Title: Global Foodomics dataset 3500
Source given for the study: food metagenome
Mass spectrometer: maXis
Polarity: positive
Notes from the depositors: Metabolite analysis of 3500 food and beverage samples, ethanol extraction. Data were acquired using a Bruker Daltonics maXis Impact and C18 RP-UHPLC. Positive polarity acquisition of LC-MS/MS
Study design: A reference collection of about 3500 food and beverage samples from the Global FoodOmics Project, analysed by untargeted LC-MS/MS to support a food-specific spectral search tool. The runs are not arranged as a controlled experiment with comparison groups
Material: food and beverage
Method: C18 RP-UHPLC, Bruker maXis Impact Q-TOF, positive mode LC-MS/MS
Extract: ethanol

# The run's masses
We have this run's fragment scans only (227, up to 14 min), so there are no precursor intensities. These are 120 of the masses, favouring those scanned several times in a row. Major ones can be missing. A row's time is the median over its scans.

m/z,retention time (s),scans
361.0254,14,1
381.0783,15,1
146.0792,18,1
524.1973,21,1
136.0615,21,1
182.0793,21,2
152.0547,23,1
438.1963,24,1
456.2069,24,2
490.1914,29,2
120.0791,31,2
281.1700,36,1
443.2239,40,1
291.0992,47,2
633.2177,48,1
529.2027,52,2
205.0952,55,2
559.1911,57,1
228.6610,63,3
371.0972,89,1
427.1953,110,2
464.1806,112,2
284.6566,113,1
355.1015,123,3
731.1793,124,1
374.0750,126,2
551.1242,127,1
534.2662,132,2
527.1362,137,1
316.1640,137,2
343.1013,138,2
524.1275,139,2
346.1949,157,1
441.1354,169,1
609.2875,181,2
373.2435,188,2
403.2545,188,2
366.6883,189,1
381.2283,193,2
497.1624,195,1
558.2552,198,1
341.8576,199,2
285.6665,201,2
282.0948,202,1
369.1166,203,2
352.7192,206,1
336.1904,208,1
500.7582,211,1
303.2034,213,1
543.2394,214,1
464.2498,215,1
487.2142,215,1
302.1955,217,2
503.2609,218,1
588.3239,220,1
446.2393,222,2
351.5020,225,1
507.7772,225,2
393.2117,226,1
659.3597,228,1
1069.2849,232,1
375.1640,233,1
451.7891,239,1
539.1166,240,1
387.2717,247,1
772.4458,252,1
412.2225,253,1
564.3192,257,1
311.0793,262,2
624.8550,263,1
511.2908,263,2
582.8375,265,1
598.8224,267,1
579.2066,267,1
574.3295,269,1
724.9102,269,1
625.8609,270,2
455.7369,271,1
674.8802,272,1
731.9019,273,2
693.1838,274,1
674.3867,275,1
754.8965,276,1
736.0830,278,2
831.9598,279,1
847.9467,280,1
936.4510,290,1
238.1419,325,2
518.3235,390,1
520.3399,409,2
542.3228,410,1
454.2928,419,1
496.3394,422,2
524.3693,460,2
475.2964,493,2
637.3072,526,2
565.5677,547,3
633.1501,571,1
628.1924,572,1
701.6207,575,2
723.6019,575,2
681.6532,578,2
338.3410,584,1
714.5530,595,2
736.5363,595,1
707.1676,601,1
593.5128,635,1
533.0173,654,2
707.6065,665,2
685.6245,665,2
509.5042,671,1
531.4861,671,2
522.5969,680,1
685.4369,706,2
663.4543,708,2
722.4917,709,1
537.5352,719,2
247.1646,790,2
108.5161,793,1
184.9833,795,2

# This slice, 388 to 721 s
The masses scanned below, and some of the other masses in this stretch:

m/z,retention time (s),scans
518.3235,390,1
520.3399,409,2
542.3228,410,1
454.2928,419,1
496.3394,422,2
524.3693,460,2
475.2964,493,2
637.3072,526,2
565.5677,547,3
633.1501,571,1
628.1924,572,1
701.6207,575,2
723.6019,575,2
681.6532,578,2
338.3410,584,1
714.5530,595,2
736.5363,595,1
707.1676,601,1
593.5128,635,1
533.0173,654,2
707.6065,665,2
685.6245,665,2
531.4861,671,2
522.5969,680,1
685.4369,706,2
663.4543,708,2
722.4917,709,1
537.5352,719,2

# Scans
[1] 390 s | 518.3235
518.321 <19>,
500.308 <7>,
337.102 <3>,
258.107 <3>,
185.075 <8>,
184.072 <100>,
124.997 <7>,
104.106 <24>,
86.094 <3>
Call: lysophosphatidylcholine; LPC 18:3; C26H48NO7P; [M+H]+.
Fragment ions:
  m/z 104.106 C5H14NO+
  m/z 124.997 C2H6O4P+
  m/z 500.308 C26H47NO6P+ (loss of H2O)
  m/z 518.321 C26H49NO7P+ precursor

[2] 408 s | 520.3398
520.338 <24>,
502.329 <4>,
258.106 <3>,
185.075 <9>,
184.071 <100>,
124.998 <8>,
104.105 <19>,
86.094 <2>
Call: Fragments are those of a lysophosphatidylcholine. Mass fits LPC 18:2, C26H50NO7P, as [M+H]+.
Fragment ions:
  m/z 104.105 C5H14NO+
  m/z 124.998 C2H6O4P+
  m/z 520.338 C26H51NO7P+ precursor

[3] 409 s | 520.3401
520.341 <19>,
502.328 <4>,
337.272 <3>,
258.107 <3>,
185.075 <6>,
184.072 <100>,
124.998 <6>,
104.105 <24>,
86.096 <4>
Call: Lipid: LPC 18:2 (C26H50NO7P, [M+H]+). The chain is known only by its carbons and double bonds.
Fragment ions:
  m/z 86.096 C5H12N+
  m/z 104.105 C5H14NO+
  m/z 124.998 C2H6O4P+
  m/z 502.328 C26H49NO6P+ (loss of H2O)

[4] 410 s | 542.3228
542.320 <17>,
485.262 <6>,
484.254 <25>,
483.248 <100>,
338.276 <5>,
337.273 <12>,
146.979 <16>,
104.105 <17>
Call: Appears at about the same time as scan 2, and together they fit one molecule, C26H50NO7P, as [M+H]+ there and [M+Na]+ here. So this ion is probably C26H50NNaO7P+.
Fragment ions:
  m/z 104.105 C5H14NO+
  m/z 146.979 C2H5NaO4P+
  m/z 483.248 C23H41NaO7P+ (loss of C3H9N)
  m/z 485.262 C23H43NaO7P+ (loss of C3H7N)
  m/z 542.320 C26H50NNaO7P+ precursor

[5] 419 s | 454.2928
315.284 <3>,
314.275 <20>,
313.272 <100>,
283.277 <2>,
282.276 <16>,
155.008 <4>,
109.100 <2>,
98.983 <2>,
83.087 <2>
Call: [M+H]+ of LPE 16:0, C21H44NO7P (rule-based lipid annotation).
Fragment ions:
  m/z 155.008 C3H8O5P+
  m/z 282.276 C18H36NO+
  m/z 313.272 C19H37O3+

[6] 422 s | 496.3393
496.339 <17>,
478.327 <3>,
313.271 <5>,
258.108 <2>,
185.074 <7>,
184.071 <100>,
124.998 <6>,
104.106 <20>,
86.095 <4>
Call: Level 3: LPC 16:0 | C24H50NO7P | [M+H]+. The spectrum gives chain length, not branching or attachment site.
Fragment ions:
  m/z 104.106 C5H14NO+
  m/z 124.998 C2H6O4P+
  m/z 313.271 C19H37O3+
  m/z 496.339 C24H51NO7P+ precursor

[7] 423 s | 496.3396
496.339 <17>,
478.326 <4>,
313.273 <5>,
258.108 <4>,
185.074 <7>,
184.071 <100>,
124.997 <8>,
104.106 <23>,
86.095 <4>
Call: [M+H]+ of LPC 16:0, C24H50NO7P (rule-based lipid annotation). The spectrum gives chain length, not branching or attachment site.
Fragment ions:
  m/z 104.106 C5H14NO+
  m/z 124.997 C2H6O4P+
  m/z 184.071 C5H15NO4P+
  m/z 496.339 C24H51NO7P+ precursor

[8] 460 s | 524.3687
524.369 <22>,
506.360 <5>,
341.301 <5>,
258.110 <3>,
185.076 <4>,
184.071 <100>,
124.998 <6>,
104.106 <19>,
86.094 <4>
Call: Level 3: LPC 18:0 | C26H54NO7P | [M+H]+.
Fragment ions:
  m/z 104.106 C5H14NO+
  m/z 124.998 C2H6O4P+
  m/z 184.071 C5H15NO4P+
  m/z 341.301 C21H41O3+
  m/z 506.360 C26H53NO6P+ (loss of H2O)
  m/z 524.369 C26H55NO7P+ precursor

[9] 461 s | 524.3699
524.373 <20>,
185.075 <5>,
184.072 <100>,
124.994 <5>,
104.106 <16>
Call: Ion formula C26H55NO7P+; adduct and structure open. (p = 1.00).
Fragment ions:
  m/z 104.106 C5H14NO+

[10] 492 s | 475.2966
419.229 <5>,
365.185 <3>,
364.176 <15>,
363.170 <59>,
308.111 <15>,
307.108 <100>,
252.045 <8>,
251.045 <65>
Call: Likely formula C28H43O4P ([M+H]+, ion C28H44O4P+). (p = 0.90).
Fragment ions:
  m/z 307.108 C16H20O4P+
  m/z 363.170 C20H28O4P+
  m/z 419.229 C24H36O4P+ (loss of C4H8)

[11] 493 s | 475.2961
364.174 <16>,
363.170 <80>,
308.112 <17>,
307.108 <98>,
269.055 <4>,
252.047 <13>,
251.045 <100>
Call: Likely formula C28H43O4P ([M+H]+, ion C28H44O4P+). (p = 0.90). Likely class: Organic phosphoric acids and derivatives.
Fragment ions:
  m/z 307.108 C16H20O4P+
  m/z 363.170 C20H28O4P+

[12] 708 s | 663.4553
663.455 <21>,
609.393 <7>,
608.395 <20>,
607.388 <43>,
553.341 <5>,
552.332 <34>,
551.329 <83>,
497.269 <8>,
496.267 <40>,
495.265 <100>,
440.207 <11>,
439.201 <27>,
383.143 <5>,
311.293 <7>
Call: Tris(2,4-di-tert-butylphenyl)phosphate, C42H63O4P, [M+H]+, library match (level 2). SMILES CC(C)(C)c1ccc(OP(=O)(Oc2ccc(C(C)(C)C)cc2C(C)(C)C)Oc2ccc(C(C)(C)C)cc2C(C)(C)C)c(C(C)(C)C)c1.
Fragment ions:
  m/z 439.201 C26H32O4P+
  m/z 495.265 C30H40O4P+
  m/z 553.341 C34H50O4P+
  m/z 607.388 C38H56O4P+ (loss of C4H8)

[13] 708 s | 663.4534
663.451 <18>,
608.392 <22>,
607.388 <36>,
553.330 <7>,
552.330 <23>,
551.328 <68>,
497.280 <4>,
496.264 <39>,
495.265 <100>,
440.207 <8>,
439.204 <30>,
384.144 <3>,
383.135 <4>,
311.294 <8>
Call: [M+H]+, C42H63O4P, CC(C)(C)c1ccc(OP(=O)(Oc2ccc(C(C)(C)C)cc2C(C)(C)C)Oc2ccc(C(C)(C)C)cc2C(C)(C)C)c(C(C)(C)C)c1, Tris(2,4-di-tert-butylphenyl)phosphate [level 2].
Fragment ions:
  m/z 495.265 C30H40O4P+
  m/z 551.328 C34H48O4P+
  m/z 607.388 C38H56O4P+ (loss of C4H8)
  m/z 663.451 C42H64O4P+ precursor

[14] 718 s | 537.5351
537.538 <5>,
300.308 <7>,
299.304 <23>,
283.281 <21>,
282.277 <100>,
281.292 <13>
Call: Likely formula C34H68N2O2 ([M+H]+, ion C34H69N2O2+). (p = 0.97). Likely class: Fatty Acyls.
Candidates for C34H68N2O2 [M+H]+, with the chance of each:
  N-[2-(hexadecanoylamino)ethyl]hexadecanamide, CCCCCCCCCCCCCCCC(=O)NCCNC(=O)CCCCCCCCCCCCCCC: 0.56
  something else: 0.44
Fragment ions:
  m/z 281.292 C18H37N2+
  m/z 282.277 C18H36NO+
  m/z 299.304 C18H39N2O+

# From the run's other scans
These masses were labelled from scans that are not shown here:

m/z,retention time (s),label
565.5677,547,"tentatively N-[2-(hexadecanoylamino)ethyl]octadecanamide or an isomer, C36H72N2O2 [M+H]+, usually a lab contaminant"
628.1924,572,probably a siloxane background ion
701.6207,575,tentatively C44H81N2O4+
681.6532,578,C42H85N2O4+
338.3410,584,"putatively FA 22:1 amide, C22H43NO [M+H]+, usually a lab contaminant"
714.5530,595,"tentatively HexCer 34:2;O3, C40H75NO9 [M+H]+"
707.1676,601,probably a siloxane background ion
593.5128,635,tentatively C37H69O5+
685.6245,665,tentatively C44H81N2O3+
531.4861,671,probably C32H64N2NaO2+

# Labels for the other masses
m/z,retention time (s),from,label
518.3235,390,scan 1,"LPC 18:3, C26H48NO7P [M+H]+"
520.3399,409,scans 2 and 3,"LPC 18:2, C26H50NO7P [M+H]+"
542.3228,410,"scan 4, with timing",probably [M+Na]+ of the molecule that gives 520.3399 (LPC 18:2)
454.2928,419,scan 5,"LPE 16:0, C21H44NO7P [M+H]+"
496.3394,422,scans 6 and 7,"LPC 16:0, C24H50NO7P [M+H]+"
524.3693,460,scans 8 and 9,"LPC 18:0, C26H54NO7P [M+H]+"
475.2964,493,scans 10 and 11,probably C28H43O4P [M+H]+
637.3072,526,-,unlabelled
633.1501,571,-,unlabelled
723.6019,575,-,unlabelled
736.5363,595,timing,probably [M+Na]+ of the molecule that gives 714.5530 (tentatively HexCer 34:2;O3)
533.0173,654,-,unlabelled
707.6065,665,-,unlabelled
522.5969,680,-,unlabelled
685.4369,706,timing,"probably [M+Na]+ of the molecule that gives 663.4543 (putatively Tris(2,4-di-tert-butylphenyl)phosphate), usually a lab contaminant"
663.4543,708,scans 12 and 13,"putatively Tris(2,4-di-tert-butylphenyl)phosphate, C42H63O4P [M+H]+, usually a lab contaminant"
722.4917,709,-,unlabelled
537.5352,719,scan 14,probably C34H68N2O2 [M+H]+

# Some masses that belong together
- At 409 s, 2 masses probably come from one molecule, LPC 18:2 (C26H50NO7P): 520.3399 [M+H]+ and 542.3228 [M+Na]+.
- At 595 s, 2 masses probably come from one molecule, tentatively HexCer 34:2;O3 (C40H75NO9): 714.5530 [M+H]+ and 736.5363 [M+Na]+.
- At 708 s, 2 masses probably come from one molecule, putatively Tris(2,4-di-tert-butylphenyl)phosphate (C42H63O4P), usually a lab contaminant: 663.4543 [M+H]+ and 685.4369 [M+Na]+.